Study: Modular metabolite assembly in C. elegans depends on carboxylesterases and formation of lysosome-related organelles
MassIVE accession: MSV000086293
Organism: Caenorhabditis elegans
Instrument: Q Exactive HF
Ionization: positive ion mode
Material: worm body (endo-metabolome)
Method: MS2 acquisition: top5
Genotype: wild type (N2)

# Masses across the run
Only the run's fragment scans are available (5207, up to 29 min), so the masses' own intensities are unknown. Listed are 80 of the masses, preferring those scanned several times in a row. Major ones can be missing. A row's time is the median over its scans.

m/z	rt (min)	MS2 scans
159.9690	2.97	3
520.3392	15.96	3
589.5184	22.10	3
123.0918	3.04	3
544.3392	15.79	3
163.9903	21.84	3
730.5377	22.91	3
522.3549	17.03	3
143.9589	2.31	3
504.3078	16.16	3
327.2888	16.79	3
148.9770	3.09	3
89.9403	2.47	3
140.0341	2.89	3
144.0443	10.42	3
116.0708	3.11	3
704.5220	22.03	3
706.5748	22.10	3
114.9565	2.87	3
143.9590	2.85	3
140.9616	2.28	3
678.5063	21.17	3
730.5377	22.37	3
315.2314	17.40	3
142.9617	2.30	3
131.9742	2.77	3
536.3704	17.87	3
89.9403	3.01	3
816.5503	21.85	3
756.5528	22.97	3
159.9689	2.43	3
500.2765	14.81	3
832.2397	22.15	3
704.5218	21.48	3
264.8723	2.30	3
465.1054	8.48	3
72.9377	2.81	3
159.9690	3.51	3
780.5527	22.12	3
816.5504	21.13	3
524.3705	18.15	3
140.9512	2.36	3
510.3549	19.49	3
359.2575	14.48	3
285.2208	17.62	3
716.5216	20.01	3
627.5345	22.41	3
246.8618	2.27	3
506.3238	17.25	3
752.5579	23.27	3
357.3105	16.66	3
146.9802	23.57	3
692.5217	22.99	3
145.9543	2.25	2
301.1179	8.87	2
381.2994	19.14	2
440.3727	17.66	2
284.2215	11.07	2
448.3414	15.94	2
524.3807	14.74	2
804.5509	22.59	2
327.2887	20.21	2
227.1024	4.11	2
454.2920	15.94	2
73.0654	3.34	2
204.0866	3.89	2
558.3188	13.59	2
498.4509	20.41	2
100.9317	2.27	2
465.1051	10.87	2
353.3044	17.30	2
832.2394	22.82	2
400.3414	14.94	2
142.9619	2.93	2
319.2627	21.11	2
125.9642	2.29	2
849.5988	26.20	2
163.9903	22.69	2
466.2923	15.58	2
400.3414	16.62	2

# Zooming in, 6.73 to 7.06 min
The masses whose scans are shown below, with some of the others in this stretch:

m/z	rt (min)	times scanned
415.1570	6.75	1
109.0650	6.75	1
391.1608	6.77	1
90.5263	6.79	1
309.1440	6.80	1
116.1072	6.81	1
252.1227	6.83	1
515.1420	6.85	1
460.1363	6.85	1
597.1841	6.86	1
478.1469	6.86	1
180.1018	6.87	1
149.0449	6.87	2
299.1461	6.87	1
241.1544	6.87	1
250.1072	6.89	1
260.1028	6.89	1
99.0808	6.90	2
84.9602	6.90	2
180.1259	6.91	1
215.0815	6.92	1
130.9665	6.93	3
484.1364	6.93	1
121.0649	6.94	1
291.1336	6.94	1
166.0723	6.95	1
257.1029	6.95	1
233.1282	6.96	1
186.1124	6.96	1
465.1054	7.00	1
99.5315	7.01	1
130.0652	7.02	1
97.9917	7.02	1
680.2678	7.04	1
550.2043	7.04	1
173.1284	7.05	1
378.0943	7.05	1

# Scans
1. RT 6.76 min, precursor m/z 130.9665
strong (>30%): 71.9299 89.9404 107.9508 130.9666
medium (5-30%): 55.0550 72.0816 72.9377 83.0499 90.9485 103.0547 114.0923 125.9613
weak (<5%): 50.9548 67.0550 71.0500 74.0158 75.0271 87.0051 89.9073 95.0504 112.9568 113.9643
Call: Likely inorganic or metal-containing ion. (p = 0.80)

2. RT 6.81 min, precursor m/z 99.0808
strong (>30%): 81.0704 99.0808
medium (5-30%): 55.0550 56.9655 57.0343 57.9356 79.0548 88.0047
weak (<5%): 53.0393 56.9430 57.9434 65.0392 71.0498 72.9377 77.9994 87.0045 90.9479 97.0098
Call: Ion C6H11O+, likely [M+H]+ of C6H10O; structure open. (p = 0.79).
Structure candidates for C6H10O [M+H]+, most likely first: Cyclohexanone, O=C1CCCCC1, p=0.10 | other, p=0.90
Annotated peaks: 53.0393 C4H5+ loss of C2H6O | 55.0550 C4H7+ loss of C2H4O | 57.0343 C3H5O+ loss of C3H6 | 81.0704 C6H9+ loss of H2O | 99.0808 precursor

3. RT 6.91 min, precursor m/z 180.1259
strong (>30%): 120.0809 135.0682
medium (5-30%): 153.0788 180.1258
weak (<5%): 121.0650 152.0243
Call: Tentatively Hexamethylphosphoramide, CN(C)P(=O)(N(C)C)N(C)C (C6H18N3OP, [M+H]+). This spectrum alone may not be enough to confirm it. (p = 0.66).
Structure candidates for C6H18N3OP [M+H]+, most likely first: Hexamethylphosphoramide, CN(C)P(=O)(N(C)C)N(C)C, p=0.66 | other, p=0.34
Annotated peaks: 135.0682 C4H12N2OP+ loss of C2H7N | 180.1258 precursor

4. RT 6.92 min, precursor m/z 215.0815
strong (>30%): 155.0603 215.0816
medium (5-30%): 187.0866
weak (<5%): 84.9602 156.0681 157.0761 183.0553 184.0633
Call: Ion formula C12H11N2O2+; adduct and structure open. (p = 0.99).
Annotated peaks: 155.0603 C10H7N2+ loss of C2H4O2 | 183.0553 C11H7N2O+ loss of CH4O | 187.0866 C11H11N2O+ loss of CO | 215.0816 precursor

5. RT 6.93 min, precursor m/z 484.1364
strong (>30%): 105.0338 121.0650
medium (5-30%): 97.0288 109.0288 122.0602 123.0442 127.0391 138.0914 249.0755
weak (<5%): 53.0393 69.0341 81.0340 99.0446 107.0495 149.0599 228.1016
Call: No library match. Formula candidates: C26H23NNaO7+ 0.57. The first would be C26H23NO7 as [M+Na]+. If C26H23NNaO7+: assigned ions: 138.0914 C8H12NO+, 127.0391 C6H7O3+, 123.0442 C7H7O2+, 122.0602 C7H8NO+, 121.0650 C8H9O+, 109.0288 C6H5O2+, 107.0495 C7H7O+, 105.0338 C7H5O+, 97.0288 C5H5O2+.

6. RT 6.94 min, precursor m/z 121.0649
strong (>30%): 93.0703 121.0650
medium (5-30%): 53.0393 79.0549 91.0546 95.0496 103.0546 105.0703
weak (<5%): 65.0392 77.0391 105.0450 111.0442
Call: Ion formula C8H9O+; adduct and structure open. Possibly formed in the source. (p = 1.00).
Annotated peaks: 53.0393 C4H5+ loss of C4H4O | 65.0392 C5H5+ loss of C3H4O | 77.0391 C6H5+ loss of C2H4O | 79.0549 C6H7+ loss of C2H2O | 91.0546 C7H7+ loss of CH2O | 93.0703 C7H9+ loss of CO | 95.0496 C6H7O+ loss of C2H2 | 103.0546 C8H7+ loss of H2O | 121.0650 precursor

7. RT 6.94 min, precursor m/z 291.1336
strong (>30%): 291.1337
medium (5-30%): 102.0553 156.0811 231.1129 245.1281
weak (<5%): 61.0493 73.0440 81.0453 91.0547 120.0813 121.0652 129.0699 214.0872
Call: Ion C15H19N2O4+, likely [M+H]+ of C15H18N2O4; structure open. (p = 0.94). Class: Carboxylic acids and derivatives.
Structure candidates for C15H18N2O4 [M+H]+, most likely first: CC(CC(=O)O)NC(Cc1c[nH]c2ccccc12)C(=O)O, p=0.07 | CC(NC(CCc1c[nH]c2ccccc12)C(=O)O)C(=O)O (in silico), p=0.03 | other, p=0.90
Annotated peaks: 81.0453 C4H5N2+ | 91.0547 C7H7+ | 102.0553 C4H8NO2+ loss of C11H11NO2 | 120.0813 C8H10N+ loss of C7H9NO4 | 121.0652 C8H9O+ loss of C7H10N2O3 | 129.0699 C10H9+ loss of C5H10N2O4 | 156.0811 C11H10N+ loss of C4H9NO4 | 214.0872 C13H12NO2+ loss of C2H7NO2 | 231.1129 C13H15N2O2+ loss of C2H4O2 | 291.1337 precursor

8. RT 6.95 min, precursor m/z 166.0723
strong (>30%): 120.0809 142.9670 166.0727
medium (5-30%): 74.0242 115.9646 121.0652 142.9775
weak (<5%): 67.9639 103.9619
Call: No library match. Formula: undetermined. Fragments with one fitting formula: 121.0652 C8H9O+, 120.0809 C8H10N+, 74.0242 C2H4NO2+.

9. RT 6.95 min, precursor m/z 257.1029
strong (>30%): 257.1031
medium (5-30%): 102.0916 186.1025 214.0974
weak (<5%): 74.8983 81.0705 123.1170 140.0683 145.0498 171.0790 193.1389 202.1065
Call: [M+H]+ of C13H12N4O2, probably Lumiflavin, Cc1cc2nc3c(O)nc(=O)nc-3n(C)c2cc1C. (p = 0.79).
Structure candidates for C13H12N4O2 [M+H]+, most likely first: Lumiflavin, Cc1cc2nc3c(O)nc(=O)nc-3n(C)c2cc1C, p=0.79 | other, p=0.21
Annotated peaks: 81.0705 C6H9+ loss of C7H4N4O2 | 186.1025 C11H12N3+ loss of C2HNO2 | 214.0974 C12H12N3O+ loss of HNCO | 257.1031 precursor

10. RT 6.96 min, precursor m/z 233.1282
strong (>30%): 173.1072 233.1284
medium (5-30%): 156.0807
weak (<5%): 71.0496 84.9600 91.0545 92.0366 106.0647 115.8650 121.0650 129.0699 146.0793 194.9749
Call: Ion C13H17N2O2+, likely [M+H]+ of C13H16N2O2; structure open. (p = 0.91).
Annotated peaks: 91.0545 C7H7+ loss of C6H10N2O2 | 106.0647 C7H8N+ loss of C6H9NO2 | 121.0650 C8H9O+ loss of C5H8N2O | 129.0699 C10H9+ loss of C3H8N2O2 | 156.0807 C11H10N+ loss of C2H7NO2 | 173.1072 C11H13N2+ loss of C2H4O2 | 233.1284 precursor

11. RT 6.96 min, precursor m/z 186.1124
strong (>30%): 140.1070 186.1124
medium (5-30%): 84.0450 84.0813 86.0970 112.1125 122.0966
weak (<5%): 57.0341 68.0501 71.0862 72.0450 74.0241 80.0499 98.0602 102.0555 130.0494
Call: Ion formula C9H16NO3+; adduct and structure open. (p = 1.00).
Annotated peaks: 80.0499 C5H6N+ loss of C4H10O3 | 84.0450 C4H6NO+ loss of C5H10O2 | 84.0813 C5H10N+ loss of C4H6O3 | 86.0970 C5H12N+ loss of C4H4O3 | 112.1125 C7H14N+ loss of C2H2O3 | 122.0966 C8H12N+ loss of CH2O2 + H2O | 140.1070 C8H14NO+ loss of CH2O2 | 186.1124 precursor

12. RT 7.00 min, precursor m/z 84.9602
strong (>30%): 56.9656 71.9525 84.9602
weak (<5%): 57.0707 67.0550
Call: Likely inorganic or metal-containing ion. (p = 0.80)

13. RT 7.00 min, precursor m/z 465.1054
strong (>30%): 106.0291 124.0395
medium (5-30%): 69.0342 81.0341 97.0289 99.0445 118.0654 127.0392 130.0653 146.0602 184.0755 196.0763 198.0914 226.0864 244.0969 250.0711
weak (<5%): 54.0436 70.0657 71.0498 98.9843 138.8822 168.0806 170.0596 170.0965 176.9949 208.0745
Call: [M+H]+ of C20H21N2O9P; a weak lead is O=C(OCC1OC(n2ccc3ccccc32)C(O)C(OP(=O)(O)O)C1O)c1cccnc1 or something close to it. (p = 0.51).
Structure candidates for C20H21N2O9P [M+H]+, most likely first: O=C(OCC1OC(n2ccc3ccccc32)C(O)C(OP(=O)(O)O)C1O)c1cccnc1, p=0.39 | other, p=0.61
Annotated peaks: 69.0342 C4H5O+ | 70.0657 C4H8N+ | 81.0341 C5H5O+ | 97.0289 C5H5O2+ | 99.0445 C5H7O2+ | 106.0291 C6H4NO+ | 118.0654 C8H8N+ | 124.0395 C6H6NO2+ | 127.0392 C6H7O3+ | 130.0653 C9H8N+ | 146.0602 C9H8NO+ | 168.0806 C12H10N+ | 184.0755 C12H10NO+ | 196.0763 C13H10NO+ | 198.0914 C13H12NO+ | 226.0864 C14H12NO2+ | 244.0969 C14H14NO3+ | 250.0711 C12H12NO5+

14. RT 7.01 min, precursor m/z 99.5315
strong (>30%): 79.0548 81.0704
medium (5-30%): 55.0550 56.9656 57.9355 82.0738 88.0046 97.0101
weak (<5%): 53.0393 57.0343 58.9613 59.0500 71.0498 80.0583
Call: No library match. Formula: undetermined.

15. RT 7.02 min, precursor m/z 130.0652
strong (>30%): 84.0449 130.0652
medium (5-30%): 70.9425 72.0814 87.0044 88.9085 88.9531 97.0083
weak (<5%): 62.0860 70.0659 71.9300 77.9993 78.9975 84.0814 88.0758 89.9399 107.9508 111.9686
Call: Tentative composition C9H8N+. Possibly formed in the source.

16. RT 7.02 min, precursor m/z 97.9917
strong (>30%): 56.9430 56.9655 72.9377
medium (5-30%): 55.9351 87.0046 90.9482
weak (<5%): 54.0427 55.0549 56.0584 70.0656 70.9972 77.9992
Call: Likely inorganic or metal-containing ion. (p = 0.80)

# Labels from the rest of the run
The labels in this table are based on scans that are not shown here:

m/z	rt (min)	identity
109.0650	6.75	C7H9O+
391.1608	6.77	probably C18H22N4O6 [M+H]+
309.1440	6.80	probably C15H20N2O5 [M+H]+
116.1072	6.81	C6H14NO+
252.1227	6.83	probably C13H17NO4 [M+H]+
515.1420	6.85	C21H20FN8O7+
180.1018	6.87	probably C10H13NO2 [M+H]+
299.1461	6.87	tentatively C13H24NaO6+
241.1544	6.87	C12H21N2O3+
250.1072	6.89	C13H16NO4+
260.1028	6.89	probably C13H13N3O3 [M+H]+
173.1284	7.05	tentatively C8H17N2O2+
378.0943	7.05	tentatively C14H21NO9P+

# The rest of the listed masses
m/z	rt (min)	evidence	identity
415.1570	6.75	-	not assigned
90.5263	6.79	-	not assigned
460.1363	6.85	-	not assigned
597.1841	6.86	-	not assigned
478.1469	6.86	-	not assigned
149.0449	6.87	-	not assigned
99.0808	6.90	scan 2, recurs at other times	probably C6H10O [M+H]+ (perhaps background, or a peak's tail)
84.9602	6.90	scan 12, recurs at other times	probably an inorganic or metal-containing ion (perhaps background, or a peak's tail)
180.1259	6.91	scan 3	tentatively Hexamethylphosphoramide, C6H18N3OP [M+H]+, usually a lab contaminant
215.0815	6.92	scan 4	C12H11N2O2+
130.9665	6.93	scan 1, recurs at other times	probably an inorganic or metal-containing ion (perhaps background, or a peak's tail)
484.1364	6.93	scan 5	not assigned
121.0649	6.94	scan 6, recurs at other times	C8H9O+ (perhaps background, or a peak's tail)
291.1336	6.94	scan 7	probably C15H18N2O4 [M+H]+
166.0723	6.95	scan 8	not assigned
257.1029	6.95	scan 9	likely Lumiflavin, C13H12N4O2 [M+H]+
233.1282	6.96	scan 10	probably C13H16N2O2 [M+H]+
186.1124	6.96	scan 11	C9H16NO3+
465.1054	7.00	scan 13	tentatively O=C(OCC1OC(n2ccc3ccccc32)C(O)C(OP(=O)(O)O)C1O)c1cccnc1 or an isomer, C20H21N2O9P [M+H]+
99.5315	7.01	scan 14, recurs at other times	not assigned (perhaps background, or a peak's tail)
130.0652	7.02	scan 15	tentatively C9H8N+
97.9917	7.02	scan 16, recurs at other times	probably an inorganic or metal-containing ion (perhaps background, or a peak's tail)
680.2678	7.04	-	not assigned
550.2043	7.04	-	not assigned